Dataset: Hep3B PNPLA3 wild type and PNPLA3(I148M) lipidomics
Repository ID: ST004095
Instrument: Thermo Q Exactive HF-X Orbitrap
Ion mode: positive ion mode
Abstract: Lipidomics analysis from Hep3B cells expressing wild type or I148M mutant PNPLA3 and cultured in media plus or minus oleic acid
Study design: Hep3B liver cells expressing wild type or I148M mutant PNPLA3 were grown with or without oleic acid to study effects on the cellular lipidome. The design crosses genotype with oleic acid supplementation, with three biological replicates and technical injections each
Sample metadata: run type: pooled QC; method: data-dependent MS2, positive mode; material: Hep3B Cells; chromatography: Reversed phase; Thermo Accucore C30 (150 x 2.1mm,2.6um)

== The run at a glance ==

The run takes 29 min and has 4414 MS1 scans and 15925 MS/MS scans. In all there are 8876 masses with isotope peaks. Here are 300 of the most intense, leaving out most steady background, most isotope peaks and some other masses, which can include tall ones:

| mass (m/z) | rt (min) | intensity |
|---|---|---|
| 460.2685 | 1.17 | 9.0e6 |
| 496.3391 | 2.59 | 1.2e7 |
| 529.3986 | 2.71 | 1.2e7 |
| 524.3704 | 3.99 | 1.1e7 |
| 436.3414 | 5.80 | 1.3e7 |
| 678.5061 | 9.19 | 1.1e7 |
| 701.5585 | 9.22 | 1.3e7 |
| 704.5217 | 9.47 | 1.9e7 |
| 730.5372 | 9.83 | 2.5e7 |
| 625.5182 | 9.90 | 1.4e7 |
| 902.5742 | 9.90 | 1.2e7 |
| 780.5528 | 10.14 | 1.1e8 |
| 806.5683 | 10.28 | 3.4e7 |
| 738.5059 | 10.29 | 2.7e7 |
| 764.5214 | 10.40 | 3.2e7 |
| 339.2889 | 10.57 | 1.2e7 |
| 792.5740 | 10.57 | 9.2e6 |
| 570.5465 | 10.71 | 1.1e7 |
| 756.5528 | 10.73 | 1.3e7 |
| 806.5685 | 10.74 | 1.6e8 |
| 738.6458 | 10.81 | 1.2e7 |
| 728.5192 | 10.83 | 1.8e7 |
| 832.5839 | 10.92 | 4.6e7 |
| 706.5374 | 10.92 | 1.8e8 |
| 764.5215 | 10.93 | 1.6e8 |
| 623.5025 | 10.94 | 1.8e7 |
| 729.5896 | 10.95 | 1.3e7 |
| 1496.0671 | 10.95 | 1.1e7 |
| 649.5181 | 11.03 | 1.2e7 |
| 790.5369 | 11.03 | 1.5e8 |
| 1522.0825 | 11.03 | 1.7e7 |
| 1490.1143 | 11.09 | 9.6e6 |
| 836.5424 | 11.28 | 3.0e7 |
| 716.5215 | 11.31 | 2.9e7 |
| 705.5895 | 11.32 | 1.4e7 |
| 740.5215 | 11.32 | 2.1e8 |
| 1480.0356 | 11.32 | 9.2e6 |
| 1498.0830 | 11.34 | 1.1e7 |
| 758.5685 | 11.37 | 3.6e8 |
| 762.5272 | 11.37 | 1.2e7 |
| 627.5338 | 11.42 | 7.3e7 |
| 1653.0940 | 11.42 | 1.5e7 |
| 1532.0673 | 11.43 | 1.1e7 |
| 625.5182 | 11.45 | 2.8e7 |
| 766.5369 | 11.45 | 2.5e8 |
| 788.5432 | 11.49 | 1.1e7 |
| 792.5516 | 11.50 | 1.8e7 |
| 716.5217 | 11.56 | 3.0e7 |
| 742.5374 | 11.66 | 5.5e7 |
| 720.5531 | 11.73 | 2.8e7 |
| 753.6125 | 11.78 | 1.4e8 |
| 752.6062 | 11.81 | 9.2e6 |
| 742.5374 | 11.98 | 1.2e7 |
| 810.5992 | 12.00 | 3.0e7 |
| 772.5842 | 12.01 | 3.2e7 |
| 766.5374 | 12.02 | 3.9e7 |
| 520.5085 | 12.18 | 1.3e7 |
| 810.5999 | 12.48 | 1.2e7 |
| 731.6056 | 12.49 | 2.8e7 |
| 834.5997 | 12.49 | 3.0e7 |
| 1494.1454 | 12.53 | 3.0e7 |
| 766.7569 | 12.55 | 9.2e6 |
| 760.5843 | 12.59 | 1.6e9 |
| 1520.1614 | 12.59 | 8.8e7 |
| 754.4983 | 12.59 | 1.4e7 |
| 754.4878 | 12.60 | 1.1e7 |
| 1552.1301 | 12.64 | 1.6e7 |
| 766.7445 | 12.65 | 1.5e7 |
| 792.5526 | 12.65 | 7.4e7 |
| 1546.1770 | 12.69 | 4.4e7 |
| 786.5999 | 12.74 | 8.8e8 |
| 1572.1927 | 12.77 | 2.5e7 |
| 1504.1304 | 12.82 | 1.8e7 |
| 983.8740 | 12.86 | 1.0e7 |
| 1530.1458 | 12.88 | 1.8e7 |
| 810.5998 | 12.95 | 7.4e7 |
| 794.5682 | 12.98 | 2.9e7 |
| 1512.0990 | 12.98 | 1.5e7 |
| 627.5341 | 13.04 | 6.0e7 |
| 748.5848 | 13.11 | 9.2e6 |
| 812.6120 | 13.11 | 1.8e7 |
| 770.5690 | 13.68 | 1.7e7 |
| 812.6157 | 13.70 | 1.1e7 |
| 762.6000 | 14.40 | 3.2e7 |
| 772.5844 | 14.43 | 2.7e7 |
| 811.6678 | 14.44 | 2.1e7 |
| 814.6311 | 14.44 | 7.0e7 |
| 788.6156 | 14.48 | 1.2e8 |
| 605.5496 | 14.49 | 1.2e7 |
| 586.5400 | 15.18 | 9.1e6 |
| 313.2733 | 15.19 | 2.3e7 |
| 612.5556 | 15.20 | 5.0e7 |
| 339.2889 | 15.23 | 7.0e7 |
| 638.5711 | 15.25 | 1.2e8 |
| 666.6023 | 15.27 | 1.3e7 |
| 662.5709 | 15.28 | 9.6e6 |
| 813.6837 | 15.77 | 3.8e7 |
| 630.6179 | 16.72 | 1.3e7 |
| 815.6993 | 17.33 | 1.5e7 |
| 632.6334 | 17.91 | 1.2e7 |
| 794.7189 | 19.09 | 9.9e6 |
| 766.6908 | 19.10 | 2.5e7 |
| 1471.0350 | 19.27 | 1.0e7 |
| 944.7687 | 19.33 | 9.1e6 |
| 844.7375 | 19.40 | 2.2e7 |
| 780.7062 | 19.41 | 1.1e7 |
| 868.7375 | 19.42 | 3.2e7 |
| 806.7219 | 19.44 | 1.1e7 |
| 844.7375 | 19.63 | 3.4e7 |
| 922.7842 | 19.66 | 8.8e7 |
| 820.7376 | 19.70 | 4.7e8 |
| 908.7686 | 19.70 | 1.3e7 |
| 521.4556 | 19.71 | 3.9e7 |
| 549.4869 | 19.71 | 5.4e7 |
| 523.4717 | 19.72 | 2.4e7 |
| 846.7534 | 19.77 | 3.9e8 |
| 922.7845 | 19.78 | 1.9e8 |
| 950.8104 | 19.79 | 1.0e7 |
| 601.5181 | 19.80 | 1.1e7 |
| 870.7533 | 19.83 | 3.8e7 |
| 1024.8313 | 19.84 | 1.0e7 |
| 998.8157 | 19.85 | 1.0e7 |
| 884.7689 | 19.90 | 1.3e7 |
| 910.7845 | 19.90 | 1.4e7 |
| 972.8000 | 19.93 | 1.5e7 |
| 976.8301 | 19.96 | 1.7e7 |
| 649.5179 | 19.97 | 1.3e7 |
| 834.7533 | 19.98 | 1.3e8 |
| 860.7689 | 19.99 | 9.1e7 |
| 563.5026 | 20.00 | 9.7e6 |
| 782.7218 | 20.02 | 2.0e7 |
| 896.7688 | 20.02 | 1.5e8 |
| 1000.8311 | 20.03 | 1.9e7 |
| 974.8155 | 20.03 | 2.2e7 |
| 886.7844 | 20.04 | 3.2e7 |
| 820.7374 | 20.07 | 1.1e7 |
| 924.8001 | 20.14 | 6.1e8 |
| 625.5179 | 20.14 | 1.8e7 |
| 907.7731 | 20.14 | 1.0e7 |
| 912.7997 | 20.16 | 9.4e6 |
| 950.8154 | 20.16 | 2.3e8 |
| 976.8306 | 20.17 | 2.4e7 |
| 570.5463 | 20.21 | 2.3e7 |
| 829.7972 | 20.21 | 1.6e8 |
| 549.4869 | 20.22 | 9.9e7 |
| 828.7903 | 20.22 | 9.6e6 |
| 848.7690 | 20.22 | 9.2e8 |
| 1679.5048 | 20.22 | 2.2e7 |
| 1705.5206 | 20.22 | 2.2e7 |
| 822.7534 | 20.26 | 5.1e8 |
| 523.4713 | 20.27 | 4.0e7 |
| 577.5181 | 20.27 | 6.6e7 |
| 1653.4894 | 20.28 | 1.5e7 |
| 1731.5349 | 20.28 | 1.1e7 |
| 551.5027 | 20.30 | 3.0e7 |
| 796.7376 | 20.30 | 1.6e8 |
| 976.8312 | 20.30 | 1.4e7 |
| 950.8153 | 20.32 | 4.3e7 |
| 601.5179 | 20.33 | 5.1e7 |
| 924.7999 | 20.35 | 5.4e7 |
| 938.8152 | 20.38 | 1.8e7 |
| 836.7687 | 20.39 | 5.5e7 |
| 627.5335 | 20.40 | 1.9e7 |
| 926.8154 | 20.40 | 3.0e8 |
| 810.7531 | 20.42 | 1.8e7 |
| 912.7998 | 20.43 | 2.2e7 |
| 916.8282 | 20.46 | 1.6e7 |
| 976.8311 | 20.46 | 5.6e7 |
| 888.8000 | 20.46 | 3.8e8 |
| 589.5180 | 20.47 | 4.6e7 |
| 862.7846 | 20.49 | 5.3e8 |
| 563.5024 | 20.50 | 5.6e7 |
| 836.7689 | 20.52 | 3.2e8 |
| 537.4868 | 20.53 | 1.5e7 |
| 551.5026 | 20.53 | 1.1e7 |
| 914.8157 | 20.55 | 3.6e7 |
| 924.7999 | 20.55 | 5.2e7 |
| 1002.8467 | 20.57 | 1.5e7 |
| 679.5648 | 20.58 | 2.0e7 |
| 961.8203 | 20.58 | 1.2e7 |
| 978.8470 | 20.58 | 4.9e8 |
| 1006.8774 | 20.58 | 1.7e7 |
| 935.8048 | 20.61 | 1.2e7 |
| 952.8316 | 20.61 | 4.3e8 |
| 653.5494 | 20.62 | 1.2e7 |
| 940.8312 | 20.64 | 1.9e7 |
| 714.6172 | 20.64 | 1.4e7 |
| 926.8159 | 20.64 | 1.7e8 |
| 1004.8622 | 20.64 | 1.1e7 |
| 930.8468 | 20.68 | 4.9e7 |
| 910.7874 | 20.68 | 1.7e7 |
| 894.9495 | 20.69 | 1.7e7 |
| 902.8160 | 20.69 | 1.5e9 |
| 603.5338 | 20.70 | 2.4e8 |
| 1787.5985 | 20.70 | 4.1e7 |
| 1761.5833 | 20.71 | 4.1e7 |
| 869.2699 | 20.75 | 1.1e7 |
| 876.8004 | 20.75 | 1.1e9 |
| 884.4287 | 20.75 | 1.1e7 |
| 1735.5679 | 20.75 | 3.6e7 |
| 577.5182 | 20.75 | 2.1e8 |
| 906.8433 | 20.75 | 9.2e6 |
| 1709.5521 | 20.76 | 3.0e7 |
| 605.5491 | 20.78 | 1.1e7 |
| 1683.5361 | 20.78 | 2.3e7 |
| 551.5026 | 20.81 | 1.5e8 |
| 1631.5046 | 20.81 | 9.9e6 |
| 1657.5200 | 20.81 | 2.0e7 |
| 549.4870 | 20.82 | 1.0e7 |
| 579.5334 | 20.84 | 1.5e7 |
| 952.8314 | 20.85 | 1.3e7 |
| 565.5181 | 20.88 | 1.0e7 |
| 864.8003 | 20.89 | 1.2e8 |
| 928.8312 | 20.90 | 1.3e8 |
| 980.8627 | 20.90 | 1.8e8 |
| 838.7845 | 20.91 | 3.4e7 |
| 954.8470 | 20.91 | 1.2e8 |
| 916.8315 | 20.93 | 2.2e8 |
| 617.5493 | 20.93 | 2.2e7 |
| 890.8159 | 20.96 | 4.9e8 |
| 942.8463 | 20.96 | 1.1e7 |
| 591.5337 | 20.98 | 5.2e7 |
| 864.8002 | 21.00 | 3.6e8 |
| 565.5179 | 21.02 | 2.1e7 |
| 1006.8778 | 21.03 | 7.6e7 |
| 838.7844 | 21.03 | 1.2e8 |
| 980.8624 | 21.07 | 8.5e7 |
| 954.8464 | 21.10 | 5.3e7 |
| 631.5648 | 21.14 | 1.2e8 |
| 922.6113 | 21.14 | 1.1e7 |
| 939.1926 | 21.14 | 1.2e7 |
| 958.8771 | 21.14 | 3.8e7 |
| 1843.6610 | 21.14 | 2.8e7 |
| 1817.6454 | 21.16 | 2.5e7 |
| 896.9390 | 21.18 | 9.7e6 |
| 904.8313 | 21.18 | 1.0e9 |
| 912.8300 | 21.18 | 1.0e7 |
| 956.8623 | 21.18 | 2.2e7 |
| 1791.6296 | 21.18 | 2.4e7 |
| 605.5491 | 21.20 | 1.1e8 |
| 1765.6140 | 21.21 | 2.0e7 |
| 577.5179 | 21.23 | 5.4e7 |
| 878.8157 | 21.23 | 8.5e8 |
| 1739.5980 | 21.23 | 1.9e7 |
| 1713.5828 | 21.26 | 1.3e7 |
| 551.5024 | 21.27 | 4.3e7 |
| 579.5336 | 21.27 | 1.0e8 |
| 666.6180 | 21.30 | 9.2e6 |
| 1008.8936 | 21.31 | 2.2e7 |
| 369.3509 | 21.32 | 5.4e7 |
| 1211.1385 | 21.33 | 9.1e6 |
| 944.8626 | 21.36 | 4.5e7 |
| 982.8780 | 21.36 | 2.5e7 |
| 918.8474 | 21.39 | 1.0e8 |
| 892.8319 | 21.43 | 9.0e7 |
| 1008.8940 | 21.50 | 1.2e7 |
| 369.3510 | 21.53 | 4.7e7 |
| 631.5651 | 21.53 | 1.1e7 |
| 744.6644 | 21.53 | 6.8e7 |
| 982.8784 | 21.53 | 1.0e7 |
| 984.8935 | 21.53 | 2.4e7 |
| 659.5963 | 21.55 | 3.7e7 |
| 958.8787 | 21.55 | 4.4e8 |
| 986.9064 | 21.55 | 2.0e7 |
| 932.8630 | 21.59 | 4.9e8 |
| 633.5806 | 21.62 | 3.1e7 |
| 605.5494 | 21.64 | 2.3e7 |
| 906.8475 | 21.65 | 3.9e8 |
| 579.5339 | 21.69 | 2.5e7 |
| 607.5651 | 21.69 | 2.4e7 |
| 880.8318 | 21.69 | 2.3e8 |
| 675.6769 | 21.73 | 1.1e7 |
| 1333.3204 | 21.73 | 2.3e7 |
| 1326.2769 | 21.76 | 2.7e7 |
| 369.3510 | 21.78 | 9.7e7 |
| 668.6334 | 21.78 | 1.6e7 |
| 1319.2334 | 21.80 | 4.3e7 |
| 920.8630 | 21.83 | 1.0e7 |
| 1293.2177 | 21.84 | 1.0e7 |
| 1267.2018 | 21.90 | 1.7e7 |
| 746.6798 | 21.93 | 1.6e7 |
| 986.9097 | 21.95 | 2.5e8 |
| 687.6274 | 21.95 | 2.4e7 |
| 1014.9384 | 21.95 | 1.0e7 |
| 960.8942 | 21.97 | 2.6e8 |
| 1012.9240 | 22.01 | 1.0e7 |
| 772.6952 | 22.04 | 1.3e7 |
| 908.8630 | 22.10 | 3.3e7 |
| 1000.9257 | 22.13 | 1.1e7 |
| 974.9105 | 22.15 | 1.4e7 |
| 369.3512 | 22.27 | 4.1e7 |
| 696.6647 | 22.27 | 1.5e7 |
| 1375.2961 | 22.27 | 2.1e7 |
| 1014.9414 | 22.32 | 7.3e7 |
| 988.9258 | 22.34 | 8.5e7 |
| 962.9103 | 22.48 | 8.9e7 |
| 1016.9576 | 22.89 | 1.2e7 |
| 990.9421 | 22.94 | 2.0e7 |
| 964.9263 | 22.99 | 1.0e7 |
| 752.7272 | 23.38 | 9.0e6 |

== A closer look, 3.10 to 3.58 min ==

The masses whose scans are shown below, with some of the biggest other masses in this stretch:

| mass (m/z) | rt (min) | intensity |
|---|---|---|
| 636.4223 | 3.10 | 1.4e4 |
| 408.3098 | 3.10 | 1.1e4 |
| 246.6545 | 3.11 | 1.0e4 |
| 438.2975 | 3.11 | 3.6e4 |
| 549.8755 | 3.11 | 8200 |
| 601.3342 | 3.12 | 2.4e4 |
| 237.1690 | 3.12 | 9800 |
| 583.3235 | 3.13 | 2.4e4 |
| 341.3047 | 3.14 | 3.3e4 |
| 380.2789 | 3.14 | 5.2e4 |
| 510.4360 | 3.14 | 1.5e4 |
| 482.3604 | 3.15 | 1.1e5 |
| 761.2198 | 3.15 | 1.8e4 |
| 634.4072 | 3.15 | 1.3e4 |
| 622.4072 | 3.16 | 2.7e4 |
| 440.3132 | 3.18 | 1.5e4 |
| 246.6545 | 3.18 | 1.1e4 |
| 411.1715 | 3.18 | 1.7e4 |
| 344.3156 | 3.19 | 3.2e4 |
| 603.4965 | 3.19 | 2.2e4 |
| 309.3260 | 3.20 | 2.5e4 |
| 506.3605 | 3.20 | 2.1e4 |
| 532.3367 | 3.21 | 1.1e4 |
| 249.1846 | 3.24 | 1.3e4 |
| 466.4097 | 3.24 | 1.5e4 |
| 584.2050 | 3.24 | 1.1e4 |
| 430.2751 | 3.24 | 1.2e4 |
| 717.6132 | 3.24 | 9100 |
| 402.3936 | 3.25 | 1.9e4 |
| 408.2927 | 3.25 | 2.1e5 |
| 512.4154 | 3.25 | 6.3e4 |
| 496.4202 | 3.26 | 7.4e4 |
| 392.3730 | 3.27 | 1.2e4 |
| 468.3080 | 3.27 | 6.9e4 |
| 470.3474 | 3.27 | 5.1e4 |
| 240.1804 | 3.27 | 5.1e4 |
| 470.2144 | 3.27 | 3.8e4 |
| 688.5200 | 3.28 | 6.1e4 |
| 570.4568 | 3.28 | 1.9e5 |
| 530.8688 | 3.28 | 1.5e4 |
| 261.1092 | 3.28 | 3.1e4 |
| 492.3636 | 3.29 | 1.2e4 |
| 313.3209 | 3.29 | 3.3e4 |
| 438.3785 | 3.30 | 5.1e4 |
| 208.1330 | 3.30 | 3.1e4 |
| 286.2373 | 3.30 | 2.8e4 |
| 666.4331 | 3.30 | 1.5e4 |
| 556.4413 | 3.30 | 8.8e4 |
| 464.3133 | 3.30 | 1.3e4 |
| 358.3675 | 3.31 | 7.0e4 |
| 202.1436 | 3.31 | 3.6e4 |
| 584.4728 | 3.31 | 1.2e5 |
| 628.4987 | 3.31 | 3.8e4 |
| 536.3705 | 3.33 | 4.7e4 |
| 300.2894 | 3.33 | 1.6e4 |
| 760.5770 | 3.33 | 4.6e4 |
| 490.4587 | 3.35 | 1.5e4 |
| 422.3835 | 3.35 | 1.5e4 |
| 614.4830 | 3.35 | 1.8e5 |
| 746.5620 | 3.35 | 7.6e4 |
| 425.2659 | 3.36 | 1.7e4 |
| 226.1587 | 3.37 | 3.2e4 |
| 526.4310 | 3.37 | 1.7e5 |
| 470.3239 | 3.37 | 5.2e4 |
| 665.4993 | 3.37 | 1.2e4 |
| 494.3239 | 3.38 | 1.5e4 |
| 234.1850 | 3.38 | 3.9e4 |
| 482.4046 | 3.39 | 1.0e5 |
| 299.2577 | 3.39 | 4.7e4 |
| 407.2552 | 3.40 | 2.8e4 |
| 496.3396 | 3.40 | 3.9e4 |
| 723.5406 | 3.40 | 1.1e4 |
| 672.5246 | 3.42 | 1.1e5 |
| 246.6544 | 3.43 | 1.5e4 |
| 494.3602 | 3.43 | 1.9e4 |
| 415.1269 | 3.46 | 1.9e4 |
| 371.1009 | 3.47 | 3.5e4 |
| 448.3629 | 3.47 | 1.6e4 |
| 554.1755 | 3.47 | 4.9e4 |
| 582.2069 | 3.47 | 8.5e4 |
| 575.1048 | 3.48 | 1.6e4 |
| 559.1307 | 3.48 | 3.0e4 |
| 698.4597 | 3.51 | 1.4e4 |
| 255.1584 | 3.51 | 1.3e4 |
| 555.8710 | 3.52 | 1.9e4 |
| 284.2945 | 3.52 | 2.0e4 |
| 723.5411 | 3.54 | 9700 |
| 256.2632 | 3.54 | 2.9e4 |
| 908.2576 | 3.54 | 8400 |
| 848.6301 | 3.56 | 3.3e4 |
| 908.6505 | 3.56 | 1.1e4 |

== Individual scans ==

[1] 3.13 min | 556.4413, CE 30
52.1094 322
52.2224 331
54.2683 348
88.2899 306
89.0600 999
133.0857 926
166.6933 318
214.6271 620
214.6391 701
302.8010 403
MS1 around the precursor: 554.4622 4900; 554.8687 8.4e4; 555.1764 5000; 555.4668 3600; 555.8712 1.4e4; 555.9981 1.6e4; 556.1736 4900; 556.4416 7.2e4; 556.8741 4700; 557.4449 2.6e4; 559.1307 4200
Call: Tentative composition C28H62NO9+. Some main peaks are unassigned, so the spectrum may be mixed.

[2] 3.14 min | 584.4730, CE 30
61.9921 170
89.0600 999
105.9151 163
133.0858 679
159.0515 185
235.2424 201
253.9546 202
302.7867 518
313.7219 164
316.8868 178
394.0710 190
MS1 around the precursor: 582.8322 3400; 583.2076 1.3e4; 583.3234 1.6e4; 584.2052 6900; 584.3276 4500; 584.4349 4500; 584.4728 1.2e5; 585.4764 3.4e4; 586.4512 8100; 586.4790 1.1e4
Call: Tentative composition C30H66NO9+. This scan alone may not settle the call. Estimated probability 0.73.
Assigned peaks:
- 235.2424: C17H31+
- 133.0858: C6H13O3+
- 89.0600: C4H9O2+
Chance of each structure for C30H62O9 [M+NH4]+:
- CCCCCCCCCCCCCCOCCOCCOCCOCCOCCOCCOCCOCCO, p=24%
- not listed, p=76%

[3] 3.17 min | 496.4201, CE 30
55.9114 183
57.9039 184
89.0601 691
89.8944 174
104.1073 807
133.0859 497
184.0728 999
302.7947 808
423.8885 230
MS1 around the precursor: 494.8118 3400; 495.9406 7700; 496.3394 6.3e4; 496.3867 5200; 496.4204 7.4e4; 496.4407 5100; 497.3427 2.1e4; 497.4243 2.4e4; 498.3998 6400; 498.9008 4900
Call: No formula scored well. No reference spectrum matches. The spectrum may be mixed.

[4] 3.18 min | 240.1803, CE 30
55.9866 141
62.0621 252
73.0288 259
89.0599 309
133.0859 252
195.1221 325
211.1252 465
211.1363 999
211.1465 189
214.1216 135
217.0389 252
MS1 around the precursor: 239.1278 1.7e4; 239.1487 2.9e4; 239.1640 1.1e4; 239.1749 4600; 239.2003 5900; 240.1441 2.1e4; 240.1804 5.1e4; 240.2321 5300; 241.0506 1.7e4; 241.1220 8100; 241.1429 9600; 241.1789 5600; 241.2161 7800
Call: Composition C10H26NO5+; not identified further. This scan alone may not settle the call. Some main peaks are unassigned, so the spectrum may be mixed.

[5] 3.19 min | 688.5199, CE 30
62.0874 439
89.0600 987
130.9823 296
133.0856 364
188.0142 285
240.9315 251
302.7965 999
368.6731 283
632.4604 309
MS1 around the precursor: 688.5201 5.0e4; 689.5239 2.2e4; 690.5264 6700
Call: Tentative composition C34H74NO12+. Some main peaks are unassigned, so the spectrum may be mixed.

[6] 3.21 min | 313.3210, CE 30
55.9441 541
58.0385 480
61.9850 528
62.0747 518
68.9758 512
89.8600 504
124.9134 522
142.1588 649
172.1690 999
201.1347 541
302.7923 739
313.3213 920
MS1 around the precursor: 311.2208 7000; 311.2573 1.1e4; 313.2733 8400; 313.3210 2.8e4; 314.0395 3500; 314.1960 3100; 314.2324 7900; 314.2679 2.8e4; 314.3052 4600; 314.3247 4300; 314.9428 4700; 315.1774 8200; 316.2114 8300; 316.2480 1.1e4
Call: Tentative composition C19H41N2O+. The call may need more than this one scan. Some main peaks are unassigned, so the spectrum may be mixed.

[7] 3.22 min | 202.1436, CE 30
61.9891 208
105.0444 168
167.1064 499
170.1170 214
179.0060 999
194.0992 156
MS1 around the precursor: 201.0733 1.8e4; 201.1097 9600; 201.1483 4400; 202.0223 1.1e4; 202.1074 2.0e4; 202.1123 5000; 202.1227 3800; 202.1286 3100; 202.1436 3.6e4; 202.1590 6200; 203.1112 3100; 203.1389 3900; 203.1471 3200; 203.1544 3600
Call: Tentative composition C10H20NO3+. The call may need more than this one scan. The spectrum may be mixed.

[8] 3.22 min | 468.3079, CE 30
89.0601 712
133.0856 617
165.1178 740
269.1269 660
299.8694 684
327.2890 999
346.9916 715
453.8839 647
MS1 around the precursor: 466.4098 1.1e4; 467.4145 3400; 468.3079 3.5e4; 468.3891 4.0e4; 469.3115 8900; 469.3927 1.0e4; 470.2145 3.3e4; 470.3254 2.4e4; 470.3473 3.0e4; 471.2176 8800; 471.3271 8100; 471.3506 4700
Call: Tentative composition C22H47NO7P+. Some main peaks are unassigned, so the spectrum may be mixed. The spectrum may be mixed.

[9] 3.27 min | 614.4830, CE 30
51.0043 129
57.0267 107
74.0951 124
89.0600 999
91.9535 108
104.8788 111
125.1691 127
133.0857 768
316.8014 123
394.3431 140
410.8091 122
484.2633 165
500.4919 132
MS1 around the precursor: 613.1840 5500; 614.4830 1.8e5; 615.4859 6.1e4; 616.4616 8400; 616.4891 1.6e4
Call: Likely formula C31H64O10 ([M+NH4]+, ion C31H68NO10+). Estimated probability 0.74.
Assigned peaks:
- 133.0857: C6H13O3+
- 89.0600: C4H9O2+
Chance of each structure for C31H64O10 [M+NH4]+:
- CCCCCCCCCCCCCOCCOCCOCCOCCOCCOCCOCCOCCOCCO, p=17%
- CCCCCCCOCCOCCOCCOCCOCCOCCOCCOCCOCCOCCCCCC, p=3%
- not listed, p=80%

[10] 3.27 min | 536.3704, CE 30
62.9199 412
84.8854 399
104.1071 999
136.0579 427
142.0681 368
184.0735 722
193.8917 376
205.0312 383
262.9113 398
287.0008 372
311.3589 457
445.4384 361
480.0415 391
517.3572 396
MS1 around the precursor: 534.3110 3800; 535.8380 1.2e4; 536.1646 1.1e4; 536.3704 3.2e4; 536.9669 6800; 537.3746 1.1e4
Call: LPC 19:1, C27H54NO7P, [M+H]+; lysophosphatidylcholine by its class-specific fragments.
Assigned peaks:
- 184.0735: C5H15NO4P+
- 104.1071: C5H14NO+

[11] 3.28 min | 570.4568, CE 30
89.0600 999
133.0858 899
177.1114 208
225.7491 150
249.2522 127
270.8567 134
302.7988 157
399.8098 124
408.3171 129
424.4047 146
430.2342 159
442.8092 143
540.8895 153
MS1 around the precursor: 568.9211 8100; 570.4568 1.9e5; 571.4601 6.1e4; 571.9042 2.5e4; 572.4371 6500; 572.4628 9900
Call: Tentative composition C29H64NO9+. The call may need more than this one scan. Estimated probability 0.76.
Assigned peaks:
- 133.0858: C6H13O3+
- 89.0600: C4H9O2+

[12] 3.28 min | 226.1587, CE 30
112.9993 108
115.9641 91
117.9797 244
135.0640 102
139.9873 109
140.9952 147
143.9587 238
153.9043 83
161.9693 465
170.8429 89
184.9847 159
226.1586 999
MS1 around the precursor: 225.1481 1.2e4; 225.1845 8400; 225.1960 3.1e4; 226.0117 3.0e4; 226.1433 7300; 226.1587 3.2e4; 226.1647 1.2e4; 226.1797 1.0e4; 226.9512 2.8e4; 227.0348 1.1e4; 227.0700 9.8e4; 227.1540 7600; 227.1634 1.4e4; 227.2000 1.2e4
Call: Likely inorganic or metal-containing ion. Estimated probability 0.80. The spectrum may be mixed.

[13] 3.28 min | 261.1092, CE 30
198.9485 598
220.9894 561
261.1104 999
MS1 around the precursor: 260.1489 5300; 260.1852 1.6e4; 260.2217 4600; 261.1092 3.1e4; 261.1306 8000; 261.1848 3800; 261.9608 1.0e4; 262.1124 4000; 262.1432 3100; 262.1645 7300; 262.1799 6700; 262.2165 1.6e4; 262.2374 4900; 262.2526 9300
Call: Tentative composition C10H22KO5+. This ion alone may not settle the call.

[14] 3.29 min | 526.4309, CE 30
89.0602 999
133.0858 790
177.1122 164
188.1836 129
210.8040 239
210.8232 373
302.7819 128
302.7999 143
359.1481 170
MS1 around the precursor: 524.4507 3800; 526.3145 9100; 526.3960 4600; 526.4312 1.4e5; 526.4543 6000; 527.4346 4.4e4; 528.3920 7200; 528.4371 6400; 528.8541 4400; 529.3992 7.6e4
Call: Tentative composition C27H60NO8+. The call may need more than this one scan. Estimated probability 0.78.
Chance of each structure for C27H56O8 [M+NH4]+:
- CCCCCCCCCCCCCOCCOCCOCCOCCOCCOCCOCCO, p=13%
- CC(C)CCCCCCCCCCOCCOCCOCCOCCOCCOCCOCCO, p=10%
- not listed, p=77%

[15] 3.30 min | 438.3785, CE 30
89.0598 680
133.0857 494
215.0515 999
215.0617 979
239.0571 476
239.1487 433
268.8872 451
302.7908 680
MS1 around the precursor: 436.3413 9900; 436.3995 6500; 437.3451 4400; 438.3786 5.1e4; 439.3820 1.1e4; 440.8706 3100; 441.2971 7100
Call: Tentative composition C23H52NO6+. The call may need more than this one scan. Some main peaks are unassigned, so the spectrum may be mixed.

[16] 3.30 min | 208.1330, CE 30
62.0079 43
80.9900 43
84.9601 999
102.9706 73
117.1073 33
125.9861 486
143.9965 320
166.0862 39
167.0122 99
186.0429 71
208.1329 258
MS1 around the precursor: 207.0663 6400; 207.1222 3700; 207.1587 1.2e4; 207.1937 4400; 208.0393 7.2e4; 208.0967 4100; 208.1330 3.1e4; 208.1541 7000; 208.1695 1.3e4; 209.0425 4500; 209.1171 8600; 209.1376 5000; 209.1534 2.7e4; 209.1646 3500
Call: Tentative composition C12H18NO2+. The call may need more than this one scan. Some main peaks are unassigned, so the spectrum may be mixed. The spectrum may be mixed.

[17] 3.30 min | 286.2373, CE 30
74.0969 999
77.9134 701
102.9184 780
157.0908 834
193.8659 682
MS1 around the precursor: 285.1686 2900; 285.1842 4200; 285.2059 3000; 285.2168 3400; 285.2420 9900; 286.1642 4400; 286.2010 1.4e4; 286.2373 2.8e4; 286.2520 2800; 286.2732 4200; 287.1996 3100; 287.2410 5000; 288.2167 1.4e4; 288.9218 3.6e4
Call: Composition C16H32NO3+; not identified further. Some main peaks are unassigned, so the spectrum may be mixed.

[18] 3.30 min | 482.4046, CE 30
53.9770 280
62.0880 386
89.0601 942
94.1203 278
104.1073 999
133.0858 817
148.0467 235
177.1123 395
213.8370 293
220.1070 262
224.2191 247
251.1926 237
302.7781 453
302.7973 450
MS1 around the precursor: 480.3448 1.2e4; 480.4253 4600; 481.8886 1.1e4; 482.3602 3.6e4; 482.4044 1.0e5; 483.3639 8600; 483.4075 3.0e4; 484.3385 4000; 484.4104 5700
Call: Tentative composition C25H56NO7+. The call may need more than this one scan. Estimated probability 0.82.

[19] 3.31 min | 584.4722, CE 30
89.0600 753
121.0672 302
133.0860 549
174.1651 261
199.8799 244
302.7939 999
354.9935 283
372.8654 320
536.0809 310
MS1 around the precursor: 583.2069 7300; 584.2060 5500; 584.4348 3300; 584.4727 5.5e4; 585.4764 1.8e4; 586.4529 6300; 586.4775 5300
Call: Tentative composition C30H66NO9+. Some main peaks are unassigned, so the spectrum may be mixed.

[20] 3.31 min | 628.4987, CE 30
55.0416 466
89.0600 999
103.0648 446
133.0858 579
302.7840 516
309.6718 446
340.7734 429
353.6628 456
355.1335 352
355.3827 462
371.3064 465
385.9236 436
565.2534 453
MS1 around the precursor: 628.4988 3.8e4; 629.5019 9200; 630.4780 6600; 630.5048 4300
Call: Tentative composition C32H70NO10+. Some main peaks are unassigned, so the spectrum may be mixed.

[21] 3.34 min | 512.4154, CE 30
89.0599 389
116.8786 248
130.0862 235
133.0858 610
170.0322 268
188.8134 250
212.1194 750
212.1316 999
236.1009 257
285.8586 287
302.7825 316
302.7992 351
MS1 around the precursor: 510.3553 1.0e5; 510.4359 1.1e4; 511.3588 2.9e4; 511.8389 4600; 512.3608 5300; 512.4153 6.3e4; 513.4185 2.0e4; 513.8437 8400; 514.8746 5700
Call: No formula scored well. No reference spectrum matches.

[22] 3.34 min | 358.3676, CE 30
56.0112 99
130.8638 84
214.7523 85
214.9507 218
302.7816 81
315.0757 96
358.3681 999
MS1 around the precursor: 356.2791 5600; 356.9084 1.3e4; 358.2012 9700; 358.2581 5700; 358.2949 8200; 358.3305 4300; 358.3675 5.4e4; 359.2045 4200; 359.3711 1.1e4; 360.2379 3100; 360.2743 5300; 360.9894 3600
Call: Tentative composition C22H48NO2+.

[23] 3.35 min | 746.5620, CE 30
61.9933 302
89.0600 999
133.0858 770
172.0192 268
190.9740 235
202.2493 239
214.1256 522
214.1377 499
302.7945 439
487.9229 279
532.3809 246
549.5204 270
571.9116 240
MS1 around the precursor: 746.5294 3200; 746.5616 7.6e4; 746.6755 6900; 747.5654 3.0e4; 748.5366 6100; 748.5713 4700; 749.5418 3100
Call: No formula scored well. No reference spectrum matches.

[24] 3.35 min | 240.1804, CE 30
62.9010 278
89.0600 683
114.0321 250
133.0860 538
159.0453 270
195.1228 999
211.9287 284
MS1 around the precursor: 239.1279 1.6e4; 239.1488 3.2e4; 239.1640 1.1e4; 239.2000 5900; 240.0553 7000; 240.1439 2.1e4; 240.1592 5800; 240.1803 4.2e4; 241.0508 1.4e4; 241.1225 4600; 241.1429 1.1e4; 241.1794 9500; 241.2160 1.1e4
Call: Likely formula C10H22O5 ([M+NH4]+, ion C10H26NO5+). Estimated probability 0.93. Class: Organooxygen compounds.
Assigned peaks:
- 195.1228: C8H19O5+ (loss of C2H7N)
- 89.0600: C4H9O2+
Chance of each structure for C10H22O5 [M+NH4]+:
- 3,6,9,12-Tetraoxatetradecan-1-ol, CCOCCOCCOCCOCCO, p=51%
- not listed, p=49%

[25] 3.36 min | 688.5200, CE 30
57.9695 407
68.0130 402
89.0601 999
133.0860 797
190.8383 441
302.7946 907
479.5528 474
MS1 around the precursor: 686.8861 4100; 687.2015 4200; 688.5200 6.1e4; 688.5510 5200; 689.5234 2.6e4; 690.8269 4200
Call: Tentative composition C34H74NO12+. Some main peaks are unassigned, so the spectrum may be mixed.

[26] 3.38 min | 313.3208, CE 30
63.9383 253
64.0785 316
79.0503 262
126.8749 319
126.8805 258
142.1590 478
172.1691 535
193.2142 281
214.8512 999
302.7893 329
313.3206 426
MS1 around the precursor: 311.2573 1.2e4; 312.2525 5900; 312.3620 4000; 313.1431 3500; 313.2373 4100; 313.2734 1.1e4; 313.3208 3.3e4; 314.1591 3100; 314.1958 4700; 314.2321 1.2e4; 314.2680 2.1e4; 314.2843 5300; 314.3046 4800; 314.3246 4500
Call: Tentative composition C19H41N2O+. The call may need more than this one scan. Some main peaks are unassigned, so the spectrum may be mixed.

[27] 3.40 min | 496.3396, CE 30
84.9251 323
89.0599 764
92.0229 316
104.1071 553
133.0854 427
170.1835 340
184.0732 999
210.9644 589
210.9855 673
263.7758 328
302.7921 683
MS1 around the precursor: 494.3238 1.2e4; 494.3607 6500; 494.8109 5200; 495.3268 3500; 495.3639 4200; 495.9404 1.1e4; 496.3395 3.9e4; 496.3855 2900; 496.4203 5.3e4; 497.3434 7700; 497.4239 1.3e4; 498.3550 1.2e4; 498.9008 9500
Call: Tentative composition C24H51NO7P+. The spectrum may be mixed.

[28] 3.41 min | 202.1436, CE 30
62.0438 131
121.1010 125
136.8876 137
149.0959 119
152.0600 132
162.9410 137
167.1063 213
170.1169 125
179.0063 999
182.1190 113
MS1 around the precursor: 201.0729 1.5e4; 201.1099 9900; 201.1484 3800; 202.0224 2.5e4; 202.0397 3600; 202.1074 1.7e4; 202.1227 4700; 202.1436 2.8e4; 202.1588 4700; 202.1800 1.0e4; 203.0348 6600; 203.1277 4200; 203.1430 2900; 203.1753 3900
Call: Tentative composition C10H20NO3+. The call may need more than this one scan. Some main peaks are unassigned, so the spectrum may be mixed. The spectrum may be mixed.

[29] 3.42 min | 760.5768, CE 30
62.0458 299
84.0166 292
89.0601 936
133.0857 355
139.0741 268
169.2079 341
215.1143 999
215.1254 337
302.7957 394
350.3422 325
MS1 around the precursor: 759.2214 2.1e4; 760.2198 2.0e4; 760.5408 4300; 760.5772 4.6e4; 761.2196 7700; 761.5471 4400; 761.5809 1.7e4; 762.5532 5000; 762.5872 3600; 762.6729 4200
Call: Tentative composition C38H82NO13+.

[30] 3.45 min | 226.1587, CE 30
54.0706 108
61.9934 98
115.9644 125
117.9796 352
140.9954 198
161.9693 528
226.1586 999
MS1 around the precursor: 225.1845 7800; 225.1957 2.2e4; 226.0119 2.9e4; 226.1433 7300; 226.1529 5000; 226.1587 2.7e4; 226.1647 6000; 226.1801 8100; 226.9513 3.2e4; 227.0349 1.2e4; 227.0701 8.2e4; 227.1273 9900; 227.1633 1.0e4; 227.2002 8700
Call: Likely inorganic or metal-containing ion. Estimated probability 0.80. The spectrum may be mixed.

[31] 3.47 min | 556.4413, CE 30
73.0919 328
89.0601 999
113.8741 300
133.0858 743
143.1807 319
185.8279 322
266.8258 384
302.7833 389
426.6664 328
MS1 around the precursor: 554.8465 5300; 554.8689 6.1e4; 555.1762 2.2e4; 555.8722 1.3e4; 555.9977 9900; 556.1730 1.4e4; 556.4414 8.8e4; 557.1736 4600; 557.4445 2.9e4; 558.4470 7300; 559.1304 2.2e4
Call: [M+NH4]+ of C28H58O9; a weak lead is Octaethylene glycol monododecyl ether, CCCCCCCCCCCCOCCOCCOCCOCCOCCOCCOCCOCCO or something close to it. Estimated probability 0.52.
Assigned peaks:
- 143.1807: C10H23+
- 133.0858: C6H13O3+
- 89.0601: C4H9O2+

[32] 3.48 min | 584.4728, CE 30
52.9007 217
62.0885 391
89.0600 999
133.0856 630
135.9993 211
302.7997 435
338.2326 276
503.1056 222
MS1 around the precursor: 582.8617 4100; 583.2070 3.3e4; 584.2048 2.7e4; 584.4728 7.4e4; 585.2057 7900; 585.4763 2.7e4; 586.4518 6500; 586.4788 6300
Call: Tentative composition C30H66NO9+.

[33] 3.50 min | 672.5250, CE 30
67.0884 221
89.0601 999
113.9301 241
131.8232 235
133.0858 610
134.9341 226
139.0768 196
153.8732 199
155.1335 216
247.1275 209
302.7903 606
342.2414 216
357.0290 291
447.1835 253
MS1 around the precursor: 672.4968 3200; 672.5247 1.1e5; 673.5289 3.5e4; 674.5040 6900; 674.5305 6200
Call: No formula scored well. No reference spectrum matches.

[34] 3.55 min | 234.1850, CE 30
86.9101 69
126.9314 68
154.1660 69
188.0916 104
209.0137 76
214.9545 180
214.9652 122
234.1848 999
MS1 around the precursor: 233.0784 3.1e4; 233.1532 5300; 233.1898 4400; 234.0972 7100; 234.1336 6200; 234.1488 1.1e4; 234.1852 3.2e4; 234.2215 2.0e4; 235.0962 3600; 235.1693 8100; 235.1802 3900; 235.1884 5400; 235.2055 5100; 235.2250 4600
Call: Tentative composition C15H24NO+. The spectrum may be mixed.

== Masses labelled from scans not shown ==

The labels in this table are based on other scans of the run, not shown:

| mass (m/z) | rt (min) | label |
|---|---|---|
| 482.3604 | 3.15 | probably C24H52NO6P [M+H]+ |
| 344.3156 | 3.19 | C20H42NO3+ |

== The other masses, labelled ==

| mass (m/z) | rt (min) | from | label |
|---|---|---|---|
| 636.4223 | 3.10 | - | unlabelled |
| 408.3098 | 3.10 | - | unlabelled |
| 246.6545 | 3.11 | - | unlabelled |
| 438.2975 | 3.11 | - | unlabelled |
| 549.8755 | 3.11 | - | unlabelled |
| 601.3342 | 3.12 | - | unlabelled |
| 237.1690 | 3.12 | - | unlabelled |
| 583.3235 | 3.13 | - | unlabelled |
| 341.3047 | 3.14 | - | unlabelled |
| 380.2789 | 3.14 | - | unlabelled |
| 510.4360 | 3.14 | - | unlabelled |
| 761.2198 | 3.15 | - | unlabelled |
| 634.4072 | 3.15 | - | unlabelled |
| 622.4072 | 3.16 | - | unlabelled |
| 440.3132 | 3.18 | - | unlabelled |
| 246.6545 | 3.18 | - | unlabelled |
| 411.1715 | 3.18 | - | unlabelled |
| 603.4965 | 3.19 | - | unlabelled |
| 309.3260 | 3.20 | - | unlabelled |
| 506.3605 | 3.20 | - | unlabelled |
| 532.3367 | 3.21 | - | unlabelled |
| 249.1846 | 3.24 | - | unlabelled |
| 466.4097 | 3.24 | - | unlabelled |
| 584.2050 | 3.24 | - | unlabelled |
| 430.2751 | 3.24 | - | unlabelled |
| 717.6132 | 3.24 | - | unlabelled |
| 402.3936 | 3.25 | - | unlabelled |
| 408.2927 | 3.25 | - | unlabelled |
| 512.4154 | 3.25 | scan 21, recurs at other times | unlabelled (perhaps background, or a peak's tail) |
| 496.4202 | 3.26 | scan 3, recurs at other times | unlabelled (perhaps background, or a peak's tail) |
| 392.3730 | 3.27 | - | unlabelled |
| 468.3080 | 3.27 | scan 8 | tentatively C22H47NO7P+ (the spectrum may be mixed) |
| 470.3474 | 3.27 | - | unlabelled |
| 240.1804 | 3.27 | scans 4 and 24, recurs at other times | probably C10H22O5 [M+NH4]+ (perhaps background, or a peak's tail) |
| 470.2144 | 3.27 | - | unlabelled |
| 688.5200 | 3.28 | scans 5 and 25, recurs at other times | tentatively C34H74NO12+ (the spectrum may be mixed) (perhaps background, or a peak's tail) |
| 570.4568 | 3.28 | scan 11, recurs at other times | tentatively C29H64NO9+ (perhaps background, or a peak's tail) |
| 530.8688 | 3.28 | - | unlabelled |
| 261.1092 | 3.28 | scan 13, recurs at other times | tentatively C10H22KO5+ (perhaps background, or a peak's tail) |
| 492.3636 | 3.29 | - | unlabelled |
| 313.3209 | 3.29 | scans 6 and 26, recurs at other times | tentatively C19H41N2O+ (the spectrum may be mixed) (perhaps background, or a peak's tail) |
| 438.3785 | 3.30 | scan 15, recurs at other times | tentatively C23H52NO6+ (the spectrum may be mixed) (perhaps background, or a peak's tail) |
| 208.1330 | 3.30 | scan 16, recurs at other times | tentatively C12H18NO2+ (the spectrum may be mixed) (perhaps background, or a peak's tail) |
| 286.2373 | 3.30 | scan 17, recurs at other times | probably C16H32NO3+ (the spectrum may be mixed) (perhaps background, or a peak's tail) |
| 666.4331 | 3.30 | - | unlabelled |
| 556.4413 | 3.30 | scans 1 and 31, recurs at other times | tentatively Octaethylene glycol monododecyl ether or an isomer, C28H58O9 [M+NH4]+, usually a lab contaminant (perhaps background, or a peak's tail) |
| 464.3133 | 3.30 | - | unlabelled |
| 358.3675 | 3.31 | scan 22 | tentatively C22H48NO2+ |
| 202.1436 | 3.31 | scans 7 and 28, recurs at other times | tentatively C10H20NO3+ (the spectrum may be mixed) (perhaps background, or a peak's tail) |
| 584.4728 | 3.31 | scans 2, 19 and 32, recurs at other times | tentatively C30H66NO9+ (perhaps background, or a peak's tail) |
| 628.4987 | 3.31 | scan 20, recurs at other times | tentatively C32H70NO10+ (the spectrum may be mixed) (perhaps background, or a peak's tail) |
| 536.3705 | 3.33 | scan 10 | LPC 19:1, C27H54NO7P [M+H]+ |
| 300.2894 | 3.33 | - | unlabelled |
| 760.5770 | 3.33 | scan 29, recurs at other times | tentatively C38H82NO13+ (perhaps background, or a peak's tail) |
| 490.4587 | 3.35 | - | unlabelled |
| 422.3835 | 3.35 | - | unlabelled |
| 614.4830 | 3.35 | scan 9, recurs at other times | probably C31H64O10 [M+NH4]+ (perhaps background, or a peak's tail) |
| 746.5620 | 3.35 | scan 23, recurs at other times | unlabelled (perhaps background, or a peak's tail) |
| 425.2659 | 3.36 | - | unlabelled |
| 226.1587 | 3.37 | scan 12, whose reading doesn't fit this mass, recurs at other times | unlabelled (perhaps background, or a peak's tail) |
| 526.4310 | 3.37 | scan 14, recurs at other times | tentatively C27H60NO8+ (perhaps background, or a peak's tail) |
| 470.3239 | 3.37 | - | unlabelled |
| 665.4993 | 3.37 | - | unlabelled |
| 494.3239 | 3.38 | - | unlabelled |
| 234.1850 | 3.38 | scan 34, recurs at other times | tentatively C15H24NO+ (the spectrum may be mixed) (perhaps background, or a peak's tail) |
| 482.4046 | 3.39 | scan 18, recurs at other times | tentatively C25H56NO7+ (perhaps background, or a peak's tail) |
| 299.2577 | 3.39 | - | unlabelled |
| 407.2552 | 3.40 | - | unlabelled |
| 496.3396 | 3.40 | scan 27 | tentatively C24H51NO7P+ (the spectrum may be mixed) |
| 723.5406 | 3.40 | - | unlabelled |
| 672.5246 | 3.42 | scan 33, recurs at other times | unlabelled (perhaps background, or a peak's tail) |
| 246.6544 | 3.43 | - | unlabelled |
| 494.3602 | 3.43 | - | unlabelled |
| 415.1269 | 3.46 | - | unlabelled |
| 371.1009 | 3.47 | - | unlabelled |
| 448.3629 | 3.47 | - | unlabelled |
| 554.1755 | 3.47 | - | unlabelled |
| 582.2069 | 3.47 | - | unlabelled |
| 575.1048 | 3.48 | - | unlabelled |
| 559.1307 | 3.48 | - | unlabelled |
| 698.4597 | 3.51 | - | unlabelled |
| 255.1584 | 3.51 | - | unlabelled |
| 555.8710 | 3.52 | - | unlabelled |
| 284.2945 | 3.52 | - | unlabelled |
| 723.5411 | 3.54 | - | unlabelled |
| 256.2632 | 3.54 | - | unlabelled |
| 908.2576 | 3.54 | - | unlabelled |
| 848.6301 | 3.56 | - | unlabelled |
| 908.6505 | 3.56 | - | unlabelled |